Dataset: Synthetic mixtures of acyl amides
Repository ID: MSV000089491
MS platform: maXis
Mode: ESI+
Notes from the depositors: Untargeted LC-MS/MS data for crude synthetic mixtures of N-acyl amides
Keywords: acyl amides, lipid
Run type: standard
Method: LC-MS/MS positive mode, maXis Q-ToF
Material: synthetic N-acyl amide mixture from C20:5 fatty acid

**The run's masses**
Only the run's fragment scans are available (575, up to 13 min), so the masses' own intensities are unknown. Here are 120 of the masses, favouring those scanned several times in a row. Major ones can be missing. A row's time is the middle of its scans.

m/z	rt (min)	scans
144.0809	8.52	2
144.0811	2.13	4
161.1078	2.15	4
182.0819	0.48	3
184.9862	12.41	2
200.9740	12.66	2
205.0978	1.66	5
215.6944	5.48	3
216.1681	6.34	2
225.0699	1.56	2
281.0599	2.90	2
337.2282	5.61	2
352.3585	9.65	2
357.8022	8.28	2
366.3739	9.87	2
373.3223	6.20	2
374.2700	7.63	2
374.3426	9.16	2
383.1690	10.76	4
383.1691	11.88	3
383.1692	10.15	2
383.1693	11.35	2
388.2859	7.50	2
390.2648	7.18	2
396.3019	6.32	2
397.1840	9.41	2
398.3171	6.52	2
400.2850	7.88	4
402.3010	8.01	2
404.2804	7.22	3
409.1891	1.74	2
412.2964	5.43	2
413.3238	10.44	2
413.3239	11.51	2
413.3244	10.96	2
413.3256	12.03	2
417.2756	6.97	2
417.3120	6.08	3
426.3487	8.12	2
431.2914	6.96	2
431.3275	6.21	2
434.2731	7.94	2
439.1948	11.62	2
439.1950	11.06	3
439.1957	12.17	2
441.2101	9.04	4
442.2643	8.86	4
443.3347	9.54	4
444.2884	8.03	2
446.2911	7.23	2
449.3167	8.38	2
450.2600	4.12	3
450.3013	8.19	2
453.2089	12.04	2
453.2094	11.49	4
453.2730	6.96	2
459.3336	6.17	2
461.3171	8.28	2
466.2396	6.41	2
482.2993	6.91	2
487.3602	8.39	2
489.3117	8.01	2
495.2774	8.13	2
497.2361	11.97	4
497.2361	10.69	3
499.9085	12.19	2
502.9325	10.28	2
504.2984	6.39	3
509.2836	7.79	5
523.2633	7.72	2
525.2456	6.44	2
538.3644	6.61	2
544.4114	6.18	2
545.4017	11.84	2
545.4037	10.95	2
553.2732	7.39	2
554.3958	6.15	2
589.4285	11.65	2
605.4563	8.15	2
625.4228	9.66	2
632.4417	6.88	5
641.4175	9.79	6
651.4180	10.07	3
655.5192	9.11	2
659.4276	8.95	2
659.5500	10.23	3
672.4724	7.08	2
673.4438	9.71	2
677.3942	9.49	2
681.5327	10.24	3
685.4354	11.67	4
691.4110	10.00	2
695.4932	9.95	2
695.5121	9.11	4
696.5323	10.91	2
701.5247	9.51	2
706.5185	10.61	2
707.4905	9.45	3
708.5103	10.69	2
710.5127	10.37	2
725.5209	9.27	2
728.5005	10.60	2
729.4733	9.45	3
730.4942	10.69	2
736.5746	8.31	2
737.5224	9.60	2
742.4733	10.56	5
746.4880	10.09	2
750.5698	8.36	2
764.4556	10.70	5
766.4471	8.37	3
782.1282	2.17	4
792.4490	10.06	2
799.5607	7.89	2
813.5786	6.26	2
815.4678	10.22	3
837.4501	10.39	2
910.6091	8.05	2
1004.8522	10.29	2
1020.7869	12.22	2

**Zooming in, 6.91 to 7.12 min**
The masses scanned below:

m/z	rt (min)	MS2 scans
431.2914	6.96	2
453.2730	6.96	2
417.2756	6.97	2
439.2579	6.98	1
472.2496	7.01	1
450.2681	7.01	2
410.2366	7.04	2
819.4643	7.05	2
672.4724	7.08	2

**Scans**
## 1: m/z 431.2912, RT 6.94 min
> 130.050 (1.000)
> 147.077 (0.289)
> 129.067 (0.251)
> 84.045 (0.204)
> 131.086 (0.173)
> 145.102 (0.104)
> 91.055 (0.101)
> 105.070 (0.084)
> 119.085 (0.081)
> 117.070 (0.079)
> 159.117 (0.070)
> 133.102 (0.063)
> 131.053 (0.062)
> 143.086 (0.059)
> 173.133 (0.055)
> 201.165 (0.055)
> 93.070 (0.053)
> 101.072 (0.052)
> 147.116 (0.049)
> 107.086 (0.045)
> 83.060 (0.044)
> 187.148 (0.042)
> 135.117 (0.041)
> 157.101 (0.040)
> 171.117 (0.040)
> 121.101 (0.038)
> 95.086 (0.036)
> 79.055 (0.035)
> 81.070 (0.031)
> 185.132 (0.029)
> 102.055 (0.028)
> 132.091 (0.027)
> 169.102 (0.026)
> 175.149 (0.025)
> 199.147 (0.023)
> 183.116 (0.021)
C25H39N2O4+; most likely C25H38N2O4 as [M+H]+. No structure assigned. Class: Carboxylic acids and derivatives.
Peaks:
  201.165 = C15H21+
  187.148 = C14H19+
  173.133 = C13H17+
  159.117 = C12H15+
  157.101 = C12H13+
  147.116 = C11H15+
  147.077 = C5H11N2O3+
  145.102 = C11H13+
  143.086 = C11H11+
  135.117 = C10H15+
  133.102 = C10H13+
  131.086 = C10H11+
  130.050 = C5H8NO3+
  129.067 = C5H9N2O2+
  119.085 = C9H11+
  117.070 = C9H9+
  107.086 = C8H11+
  105.070 = C8H9+
  101.072 = C4H9N2O+
  93.070 = C7H9+
  91.055 = C7H7+
  84.045 = C4H6NO+
  83.060 = C4H7N2+

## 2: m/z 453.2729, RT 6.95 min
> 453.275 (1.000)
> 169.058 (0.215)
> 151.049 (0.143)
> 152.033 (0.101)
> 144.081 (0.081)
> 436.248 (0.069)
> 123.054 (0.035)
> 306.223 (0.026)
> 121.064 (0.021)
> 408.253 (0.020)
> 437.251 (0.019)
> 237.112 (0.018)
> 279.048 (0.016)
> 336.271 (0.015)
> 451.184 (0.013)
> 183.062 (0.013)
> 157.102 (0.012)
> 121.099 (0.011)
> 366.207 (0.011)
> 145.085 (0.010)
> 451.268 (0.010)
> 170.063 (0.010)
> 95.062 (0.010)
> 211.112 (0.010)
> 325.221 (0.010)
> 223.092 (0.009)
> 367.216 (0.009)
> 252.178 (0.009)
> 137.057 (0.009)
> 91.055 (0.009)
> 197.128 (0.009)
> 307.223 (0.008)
Appears at about the same time as scan 1, and together they fit one molecule, C25H38N2O4, as [M+H]+ there and [M+Na]+ here. The ion is then C25H38N2NaO4+.
Peaks:
  436.248 = C25H35NNaO4+ loss of NH3
  408.253 = C24H35NNaO3+ loss of CH3NO
  366.207 = C23H28NO3+
  336.271 = C24H34N+ loss of CH4NNaO4
  306.223 = C22H28N+
  237.112 = C13H17O4+
  211.112 = C15H15O+
  169.058 = C5H10N2NaO3+
  157.102 = C12H13+
  152.033 = C5H7NNaO3+
  151.049 = C5H8N2NaO2+
  144.081 = C10H10N+
  137.057 = C6H10NaO2+
  121.064 = C8H9O+

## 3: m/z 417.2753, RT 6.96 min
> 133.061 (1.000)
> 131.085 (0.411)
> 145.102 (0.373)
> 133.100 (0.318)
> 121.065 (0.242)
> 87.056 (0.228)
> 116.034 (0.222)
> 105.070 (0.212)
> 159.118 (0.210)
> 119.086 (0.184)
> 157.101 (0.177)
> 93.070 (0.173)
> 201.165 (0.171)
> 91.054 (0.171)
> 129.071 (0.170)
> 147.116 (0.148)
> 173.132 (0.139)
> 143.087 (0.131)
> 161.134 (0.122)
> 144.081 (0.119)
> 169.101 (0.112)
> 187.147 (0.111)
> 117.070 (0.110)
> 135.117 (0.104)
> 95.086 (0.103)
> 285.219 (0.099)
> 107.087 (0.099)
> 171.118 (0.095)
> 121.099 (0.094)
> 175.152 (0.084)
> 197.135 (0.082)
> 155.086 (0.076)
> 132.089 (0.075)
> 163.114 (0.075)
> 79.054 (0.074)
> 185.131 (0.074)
C24H37N2O4+; most likely C24H36N2O4 as [M+H]+. No structure assigned. Class: Carboxylic acids and derivatives.
Peaks:
  285.219 = C15H29N2O3+ loss of C9H8O
  201.165 = C15H21+
  169.101 = C13H13+
  159.118 = C12H15+
  157.101 = C12H13+
  155.086 = C12H11+
  147.116 = C11H15+
  145.102 = C11H13+
  144.081 = C10H10N+
  143.087 = C11H11+
  135.117 = C10H15+
  133.061 = C4H9N2O3+
  131.085 = C10H11+
  129.071 = C10H9+
  121.065 = C8H9O+
  119.086 = C9H11+
  117.070 = C9H9+
  116.034 = C4H6NO3+
  105.070 = C8H9+
  95.086 = C7H11+
  93.070 = C7H9+
  91.054 = C7H7+
  87.056 = C3H7N2O+
  79.054 = C6H7+

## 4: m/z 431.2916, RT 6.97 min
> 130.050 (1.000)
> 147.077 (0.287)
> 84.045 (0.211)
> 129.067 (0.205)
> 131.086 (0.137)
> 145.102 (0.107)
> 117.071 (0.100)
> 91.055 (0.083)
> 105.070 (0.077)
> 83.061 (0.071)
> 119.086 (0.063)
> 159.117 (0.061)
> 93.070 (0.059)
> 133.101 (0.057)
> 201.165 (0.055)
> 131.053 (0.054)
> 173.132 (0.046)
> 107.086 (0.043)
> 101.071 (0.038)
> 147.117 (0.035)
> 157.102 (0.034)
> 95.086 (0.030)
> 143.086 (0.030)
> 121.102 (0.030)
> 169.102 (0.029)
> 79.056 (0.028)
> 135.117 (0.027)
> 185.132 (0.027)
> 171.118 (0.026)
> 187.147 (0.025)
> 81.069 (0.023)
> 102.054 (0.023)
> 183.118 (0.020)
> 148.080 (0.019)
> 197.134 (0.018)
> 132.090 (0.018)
C25H39N2O4+; most likely C25H38N2O4 as [M+H]+. No structure assigned. Class: Carboxylic acids and derivatives.
Peaks:
  201.165 = C15H21+
  173.132 = C13H17+
  159.117 = C12H15+
  147.077 = C5H11N2O3+
  145.102 = C11H13+
  133.101 = C10H13+
  131.086 = C10H11+
  130.050 = C5H8NO3+
  129.067 = C5H9N2O2+
  119.086 = C9H11+
  117.071 = C9H9+
  107.086 = C8H11+
  105.070 = C8H9+
  93.070 = C7H9+
  91.055 = C7H7+
  84.045 = C4H6NO+
  83.061 = C4H7N2+

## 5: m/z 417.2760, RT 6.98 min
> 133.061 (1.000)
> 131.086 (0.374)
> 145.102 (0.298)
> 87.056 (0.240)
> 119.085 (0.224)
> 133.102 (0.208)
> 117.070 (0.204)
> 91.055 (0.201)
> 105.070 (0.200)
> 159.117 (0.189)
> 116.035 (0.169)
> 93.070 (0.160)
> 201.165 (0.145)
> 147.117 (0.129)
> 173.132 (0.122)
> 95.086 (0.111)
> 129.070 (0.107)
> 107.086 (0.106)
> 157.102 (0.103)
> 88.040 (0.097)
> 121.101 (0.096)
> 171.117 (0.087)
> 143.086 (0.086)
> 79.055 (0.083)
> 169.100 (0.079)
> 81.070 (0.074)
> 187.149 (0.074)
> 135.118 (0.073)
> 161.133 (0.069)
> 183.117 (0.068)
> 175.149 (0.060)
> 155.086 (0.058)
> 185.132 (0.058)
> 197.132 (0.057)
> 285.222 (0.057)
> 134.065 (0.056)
C24H37N2O4+; most likely C24H36N2O4 as [M+H]+. No structure assigned. Class: Carboxylic acids and derivatives.
Peaks:
  285.222 = C20H29O+ loss of C4H8N2O3
  201.165 = C15H21+
  197.132 = C15H17+
  187.149 = C14H19+
  185.132 = C14H17+
  183.117 = C14H15+
  175.149 = C13H19+
  173.132 = C13H17+
  171.117 = C13H15+
  161.133 = C12H17+
  159.117 = C12H15+
  157.102 = C12H13+
  155.086 = C12H11+
  147.117 = C11H15+
  145.102 = C11H13+
  143.086 = C11H11+
  135.118 = C10H15+
  133.102 = C10H13+
  133.061 = C4H9N2O3+
  131.086 = C10H11+
  129.070 = C10H9+
  121.101 = C9H13+
  119.085 = C9H11+
  117.070 = C9H9+
  116.035 = C4H6NO3+
  107.086 = C8H11+
  105.070 = C8H9+
  95.086 = C7H11+
  93.070 = C7H9+
  91.055 = C7H7+
  88.040 = C3H6NO2+
  87.056 = C3H7N2O+
  81.070 = C6H9+
  79.055 = C6H7+

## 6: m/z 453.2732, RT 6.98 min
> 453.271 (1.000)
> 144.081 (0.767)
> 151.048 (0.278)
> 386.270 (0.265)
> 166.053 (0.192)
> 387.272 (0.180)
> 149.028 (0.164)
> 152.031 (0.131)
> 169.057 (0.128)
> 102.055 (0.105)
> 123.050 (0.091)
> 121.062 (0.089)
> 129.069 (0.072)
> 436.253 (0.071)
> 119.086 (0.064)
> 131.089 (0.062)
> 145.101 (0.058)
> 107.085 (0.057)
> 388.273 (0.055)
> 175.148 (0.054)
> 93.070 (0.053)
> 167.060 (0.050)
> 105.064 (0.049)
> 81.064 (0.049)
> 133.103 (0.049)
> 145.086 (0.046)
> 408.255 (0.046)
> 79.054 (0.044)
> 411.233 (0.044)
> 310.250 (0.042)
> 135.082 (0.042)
Comes out with scan 1, and the two masses fit one molecule, C25H38N2O4, as [M+H]+ there and [M+Na]+ here. The ion is then C25H38N2NaO4+.
Peaks:
  453.271 = precursor
  386.270 = C24H36NO3+ loss of CH2NNaO
  175.148 = C13H19+
  166.053 = C11H6N2+•
  152.031 = C5H7NNaO3+
  151.048 = C5H8N2NaO2+
  145.101 = C11H13+
  144.081 = C10H10N+
  121.062 = C6H10NaO+
  119.086 = C9H11+
  102.055 = C4H8NO2+
  93.070 = C7H9+
  79.054 = C6H7+

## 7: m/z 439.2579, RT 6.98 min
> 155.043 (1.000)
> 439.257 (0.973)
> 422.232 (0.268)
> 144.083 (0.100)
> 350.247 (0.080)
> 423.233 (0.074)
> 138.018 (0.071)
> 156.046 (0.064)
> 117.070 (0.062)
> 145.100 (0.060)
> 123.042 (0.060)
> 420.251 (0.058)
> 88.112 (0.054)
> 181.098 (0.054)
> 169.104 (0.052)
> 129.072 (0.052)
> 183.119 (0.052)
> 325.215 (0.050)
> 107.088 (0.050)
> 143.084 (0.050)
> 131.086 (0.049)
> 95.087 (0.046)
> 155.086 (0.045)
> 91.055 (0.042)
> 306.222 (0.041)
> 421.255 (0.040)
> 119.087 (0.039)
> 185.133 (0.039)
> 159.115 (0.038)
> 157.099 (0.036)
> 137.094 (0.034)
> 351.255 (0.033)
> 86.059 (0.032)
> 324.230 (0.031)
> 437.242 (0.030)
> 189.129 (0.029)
Elutes with scan 3, and the two masses fit one molecule, C24H36N2O4, as [M+H]+ there and [M+Na]+ here. The ion is then C24H36N2NaO4+.
Peaks:
  439.257 = precursor
  422.232 = C24H33NNaO4+ loss of NH3
  350.247 = C22H33NNaO+ loss of C2H3NO3
  325.215 = C20H30NaO2+ loss of C4H6N2O2
  306.222 = C22H28N+
  181.098 = C9H13N2O2+
  155.086 = C12H11+
  155.043 = C4H8N2NaO3+
  138.018 = C6H4NO3+
  131.086 = C10H11+
  123.042 = C5H8NaO2+
  117.070 = C9H9+
  91.055 = C7H7+
  88.112 = C5H14N+

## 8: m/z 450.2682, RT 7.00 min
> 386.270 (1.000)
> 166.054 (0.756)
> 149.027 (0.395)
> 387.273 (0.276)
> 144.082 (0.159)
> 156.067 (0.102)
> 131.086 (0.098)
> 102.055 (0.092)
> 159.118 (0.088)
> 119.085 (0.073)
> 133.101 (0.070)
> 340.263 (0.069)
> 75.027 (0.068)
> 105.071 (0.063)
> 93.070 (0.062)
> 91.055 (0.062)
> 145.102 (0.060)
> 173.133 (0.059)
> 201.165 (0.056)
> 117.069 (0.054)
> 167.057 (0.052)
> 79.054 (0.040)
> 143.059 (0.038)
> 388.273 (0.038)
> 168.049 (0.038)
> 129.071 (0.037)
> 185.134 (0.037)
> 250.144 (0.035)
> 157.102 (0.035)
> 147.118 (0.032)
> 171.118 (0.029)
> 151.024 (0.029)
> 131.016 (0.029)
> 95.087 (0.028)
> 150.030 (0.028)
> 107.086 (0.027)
C25H40NO4S+; most likely C25H39NO4S as [M+H]+. No structure assigned. Class: Carboxylic acids and derivatives.
Peaks:
  386.270 = C24H36NO3+ loss of CH4OS
  340.263 = C23H34NO+ loss of C2H6O3S
  201.165 = C15H21+
  173.133 = C13H17+
  166.054 = C5H12NO3S+
  159.118 = C12H15+
  149.027 = C5H9O3S+
  145.102 = C11H13+
  144.082 = C10H10N+
  133.101 = C10H13+
  131.086 = C10H11+
  119.085 = C9H11+
  117.069 = C9H9+
  105.071 = C8H9+
  102.055 = C4H8NO2+
  93.070 = C7H9+
  91.055 = C7H7+
  79.054 = C6H7+
  75.027 = C3H7S+

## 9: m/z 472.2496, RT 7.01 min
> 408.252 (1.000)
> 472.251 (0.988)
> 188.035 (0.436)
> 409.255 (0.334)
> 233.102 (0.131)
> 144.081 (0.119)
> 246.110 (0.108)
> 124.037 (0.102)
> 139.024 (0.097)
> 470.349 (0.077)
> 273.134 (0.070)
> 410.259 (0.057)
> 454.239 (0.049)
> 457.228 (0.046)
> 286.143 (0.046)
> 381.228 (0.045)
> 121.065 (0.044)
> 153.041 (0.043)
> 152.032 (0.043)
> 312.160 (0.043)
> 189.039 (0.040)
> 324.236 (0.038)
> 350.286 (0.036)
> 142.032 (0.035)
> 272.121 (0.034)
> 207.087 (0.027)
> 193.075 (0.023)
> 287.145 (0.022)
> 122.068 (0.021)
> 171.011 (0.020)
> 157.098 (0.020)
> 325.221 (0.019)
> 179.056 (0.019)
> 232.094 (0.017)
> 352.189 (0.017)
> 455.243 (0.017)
Comes out with scan 8, and the two masses fit one molecule, C25H39NO4S, as [M+H]+ there and [M+Na]+ here. The ion is then C25H39NNaO4S+.
Peaks:
  472.251 = precursor
  454.239 = C25H37NNaO3S+ loss of H2O
  408.252 = C24H35NNaO3+ loss of CH4OS
  286.143 = C15H21NNaO3+ loss of C10H18OS
  246.110 = C12H17NNaO3+
  233.102 = C11H16NNaO3+•
  152.032 = C5H7NNaO3+
  144.081 = C10H10N+
  124.037 = C4H7NNaO2+
  121.065 = C8H9O+

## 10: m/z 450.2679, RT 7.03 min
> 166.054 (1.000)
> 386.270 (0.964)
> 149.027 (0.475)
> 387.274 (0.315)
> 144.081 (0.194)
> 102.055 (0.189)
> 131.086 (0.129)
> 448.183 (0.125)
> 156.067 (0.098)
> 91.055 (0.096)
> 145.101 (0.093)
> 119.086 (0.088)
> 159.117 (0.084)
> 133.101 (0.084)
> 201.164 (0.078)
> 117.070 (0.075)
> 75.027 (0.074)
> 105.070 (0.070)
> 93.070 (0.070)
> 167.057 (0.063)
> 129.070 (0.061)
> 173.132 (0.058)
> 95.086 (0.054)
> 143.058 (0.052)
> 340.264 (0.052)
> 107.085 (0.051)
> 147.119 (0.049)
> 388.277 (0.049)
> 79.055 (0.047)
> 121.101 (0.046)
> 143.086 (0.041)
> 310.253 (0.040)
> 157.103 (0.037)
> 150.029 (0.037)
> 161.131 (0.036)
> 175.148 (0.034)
C25H40NO4S+; most likely C25H39NO4S as [M+H]+. No structure assigned. Class: Carboxylic acids and derivatives.
Peaks:
  386.270 = C24H36NO3+ loss of CH4OS
  340.264 = C23H34NO+ loss of C2H6O3S
  310.253 = C22H32N+ loss of C3H8O4S
  201.164 = C15H21+
  166.054 = C5H12NO3S+
  159.117 = C12H15+
  156.067 = C7H10NO3+
  149.027 = C5H9O3S+
  145.101 = C11H13+
  144.081 = C10H10N+
  143.086 = C11H11+
  133.101 = C10H13+
  131.086 = C10H11+
  129.070 = C10H9+
  121.101 = C9H13+
  119.086 = C9H11+
  117.070 = C9H9+
  107.085 = C8H11+
  105.070 = C8H9+
  102.055 = C4H8NO2+
  95.086 = C7H11+
  93.070 = C7H9+
  91.055 = C7H7+
  79.055 = C6H7+
  75.027 = C3H7S+

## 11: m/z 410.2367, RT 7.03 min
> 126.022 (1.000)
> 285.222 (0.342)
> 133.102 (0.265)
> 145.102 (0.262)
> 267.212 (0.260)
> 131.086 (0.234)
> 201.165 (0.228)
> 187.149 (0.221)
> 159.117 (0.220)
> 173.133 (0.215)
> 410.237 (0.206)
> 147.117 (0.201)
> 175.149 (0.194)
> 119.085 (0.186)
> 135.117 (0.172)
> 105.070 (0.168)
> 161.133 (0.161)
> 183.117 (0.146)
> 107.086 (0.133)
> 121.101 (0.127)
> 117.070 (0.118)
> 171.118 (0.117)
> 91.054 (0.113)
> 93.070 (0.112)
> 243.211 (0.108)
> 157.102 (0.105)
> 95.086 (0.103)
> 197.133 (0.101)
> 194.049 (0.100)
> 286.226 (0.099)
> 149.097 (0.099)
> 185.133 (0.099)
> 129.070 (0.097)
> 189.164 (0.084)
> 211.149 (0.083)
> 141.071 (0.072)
[M+H]+ of FA 20:5 amide of taurine, C22H35NO4S; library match, given at the level the spectrum supports. Compound class: N-acyl amide.
Peaks:
  410.237 = precursor
  285.222 = C20H29O+ loss of C2H7NO3S
  267.212 = C20H27+
  243.211 = C18H27+ loss of C4H9NO4S
  211.149 = C16H19+
  201.165 = C15H21+
  197.133 = C15H17+
  194.049 = C6H12NO4S+
  189.164 = C14H21+
  187.149 = C14H19+
  185.133 = C14H17+
  183.117 = C14H15+
  175.149 = C13H19+
  173.133 = C13H17+
  171.118 = C13H15+
  161.133 = C12H17+
  159.117 = C12H15+
  157.102 = C12H13+
  149.097 = C10H13O+
  147.117 = C11H15+
  145.102 = C11H13+
  141.071 = C11H9+
  135.117 = C10H15+
  133.102 = C10H13+
  131.086 = C10H11+
  129.070 = C10H9+
  126.022 = C2H8NO3S+
  121.101 = C9H13+
  119.085 = C9H11+
  117.070 = C9H9+
  107.086 = C8H11+
  105.070 = C8H9+
  95.086 = C7H11+
  93.070 = C7H9+
  91.054 = C7H7+

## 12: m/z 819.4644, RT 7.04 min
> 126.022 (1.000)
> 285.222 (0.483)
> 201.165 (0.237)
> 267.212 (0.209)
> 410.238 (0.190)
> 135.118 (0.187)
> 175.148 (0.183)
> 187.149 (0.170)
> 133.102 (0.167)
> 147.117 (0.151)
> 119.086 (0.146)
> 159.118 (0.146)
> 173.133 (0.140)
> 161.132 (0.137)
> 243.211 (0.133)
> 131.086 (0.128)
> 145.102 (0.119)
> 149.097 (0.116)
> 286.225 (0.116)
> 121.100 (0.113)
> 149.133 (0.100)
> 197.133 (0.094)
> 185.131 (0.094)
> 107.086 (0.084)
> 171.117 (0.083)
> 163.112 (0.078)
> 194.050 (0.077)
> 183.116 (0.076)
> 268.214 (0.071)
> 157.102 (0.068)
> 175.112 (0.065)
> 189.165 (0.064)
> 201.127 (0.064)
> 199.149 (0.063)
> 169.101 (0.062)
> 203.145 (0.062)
Comes out with scan 11, and together they fit one molecule, C22H35NO4S, as [M+H]+ there and [2M+H]+ here. From this scan alone: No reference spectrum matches. Formula: undetermined. By mass alone: 173.133 C13H17+, 171.117 C13H15+, 169.101 C13H13+, 163.112 C11H15O+, 161.132 C12H17+, 159.118 C12H15+, 157.102 C12H13+, 149.133 C11H17+, 149.097 C10H13O+, 147.117 C11H15+, 145.102 C11H13+, 135.118 C10H15+, 133.102 C10H13+, 131.086 C10H11+, 119.086 C9H11+, 107.086 C8H11+.

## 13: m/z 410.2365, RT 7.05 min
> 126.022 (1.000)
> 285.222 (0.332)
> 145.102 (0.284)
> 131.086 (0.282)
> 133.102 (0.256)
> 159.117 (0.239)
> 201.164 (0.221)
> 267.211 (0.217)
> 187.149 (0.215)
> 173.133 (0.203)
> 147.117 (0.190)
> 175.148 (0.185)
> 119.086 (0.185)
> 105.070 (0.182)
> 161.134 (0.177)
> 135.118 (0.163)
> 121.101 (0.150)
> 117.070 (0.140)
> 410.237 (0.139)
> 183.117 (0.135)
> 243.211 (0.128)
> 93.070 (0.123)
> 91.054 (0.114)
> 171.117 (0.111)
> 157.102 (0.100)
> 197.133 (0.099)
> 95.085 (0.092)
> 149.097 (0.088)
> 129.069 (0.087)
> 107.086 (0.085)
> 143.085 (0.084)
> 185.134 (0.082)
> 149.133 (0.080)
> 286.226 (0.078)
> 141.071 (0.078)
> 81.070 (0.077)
FA 20:5 amide of taurine, C22H35NO4S, [M+H]+ (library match). Compound class: N-acyl amide.
Peaks:
  410.237 = precursor
  285.222 = C20H29O+ loss of C2H7NO3S
  267.211 = C20H27+
  243.211 = C18H27+ loss of C4H9NO4S
  201.164 = C15H21+
  197.133 = C15H17+
  187.149 = C14H19+
  185.134 = C14H17+
  183.117 = C14H15+
  175.148 = C13H19+
  173.133 = C13H17+
  171.117 = C13H15+
  161.134 = C12H17+
  159.117 = C12H15+
  157.102 = C12H13+
  149.133 = C11H17+
  149.097 = C10H13O+
  147.117 = C11H15+
  145.102 = C11H13+
  143.085 = C11H11+
  141.071 = C11H9+
  135.118 = C10H15+
  133.102 = C10H13+
  131.086 = C10H11+
  129.069 = C10H9+
  126.022 = C2H8NO3S+
  121.101 = C9H13+
  119.086 = C9H11+
  117.070 = C9H9+
  107.086 = C8H11+
  105.070 = C8H9+
  95.085 = C7H11+
  93.070 = C7H9+
  91.054 = C7H7+
  81.070 = C6H9+

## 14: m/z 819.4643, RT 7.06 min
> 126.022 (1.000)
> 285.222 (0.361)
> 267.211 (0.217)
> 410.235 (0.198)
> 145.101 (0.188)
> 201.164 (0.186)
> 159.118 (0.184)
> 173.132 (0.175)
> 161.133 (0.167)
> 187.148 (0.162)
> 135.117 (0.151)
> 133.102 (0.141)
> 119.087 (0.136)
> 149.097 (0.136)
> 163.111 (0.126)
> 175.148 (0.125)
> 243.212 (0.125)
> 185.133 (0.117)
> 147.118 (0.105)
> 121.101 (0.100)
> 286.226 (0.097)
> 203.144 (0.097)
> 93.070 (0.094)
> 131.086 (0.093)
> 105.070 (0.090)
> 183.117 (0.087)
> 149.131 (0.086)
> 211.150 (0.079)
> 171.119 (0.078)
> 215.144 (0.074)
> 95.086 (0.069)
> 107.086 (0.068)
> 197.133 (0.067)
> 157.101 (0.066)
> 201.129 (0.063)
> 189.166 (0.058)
Elutes with scan 11, and the two masses fit one molecule, C22H35NO4S, as [M+H]+ there and [2M+H]+ here. Without that clue: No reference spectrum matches. Formula: undetermined. By mass alone: 173.132 C13H17+, 161.133 C12H17+, 159.118 C12H15+, 157.101 C12H13+, 149.097 C10H13O+, 147.118 C11H15+, 145.101 C11H13+, 135.117 C10H15+, 131.086 C10H11+, 121.101 C9H13+, 107.086 C8H11+, 105.070 C8H9+, 95.086 C7H11+, 93.070 C7H9+.

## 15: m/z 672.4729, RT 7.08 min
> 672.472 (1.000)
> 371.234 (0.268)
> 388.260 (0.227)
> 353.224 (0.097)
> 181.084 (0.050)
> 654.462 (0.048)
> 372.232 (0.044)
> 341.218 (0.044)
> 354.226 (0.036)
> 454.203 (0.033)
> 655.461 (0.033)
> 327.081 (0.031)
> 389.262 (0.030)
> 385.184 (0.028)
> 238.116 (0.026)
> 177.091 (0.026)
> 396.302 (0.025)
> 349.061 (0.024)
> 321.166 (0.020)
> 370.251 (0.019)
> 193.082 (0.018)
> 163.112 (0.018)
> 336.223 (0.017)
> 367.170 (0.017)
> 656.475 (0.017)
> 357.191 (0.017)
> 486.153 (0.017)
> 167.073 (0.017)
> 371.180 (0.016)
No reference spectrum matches. Formula: undetermined. Losses from the precursor: H2O to 654.462. By mass alone: 163.112 C11H15O+.

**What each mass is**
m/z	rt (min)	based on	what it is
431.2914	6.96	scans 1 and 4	probably C25H38N2O4 [M+H]+
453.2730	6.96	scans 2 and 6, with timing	probably [M+Na]+ of the molecule that gives 431.2914 (C25H38N2O4)
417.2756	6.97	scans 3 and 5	probably C24H36N2O4 [M+H]+
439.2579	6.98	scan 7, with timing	probably [M+Na]+ of the molecule that gives 417.2756 (C24H36N2O4)
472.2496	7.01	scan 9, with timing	probably [M+Na]+ of the molecule that gives 450.2681 (C25H39NO4S)
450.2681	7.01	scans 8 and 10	probably C25H39NO4S [M+H]+
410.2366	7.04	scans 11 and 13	putatively FA 20:5 amide of taurine, C22H35NO4S [M+H]+
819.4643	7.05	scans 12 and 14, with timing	probably [2M+H]+ of the molecule that gives 410.2366 (putatively FA 20:5 amide of taurine)
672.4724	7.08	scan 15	unassigned

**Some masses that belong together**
- At 6.96 min, 2 masses probably come from one molecule, C25H38N2O4: 431.2914 [M+H]+ and 453.2730 [M+Na]+.
- At 6.97 min, 2 masses probably come from one molecule, C24H36N2O4: 417.2756 [M+H]+ and 439.2579 [M+Na]+.
- At 7.01 min, 2 masses probably come from one molecule, C25H39NO4S: 450.2681 [M+H]+ and 472.2496 [M+Na]+.
- At 7.04 min, 2 masses probably come from one molecule, putatively FA 20:5 amide of taurine (C22H35NO4S): 410.2366 [M+H]+ and 819.4643 [2M+H]+.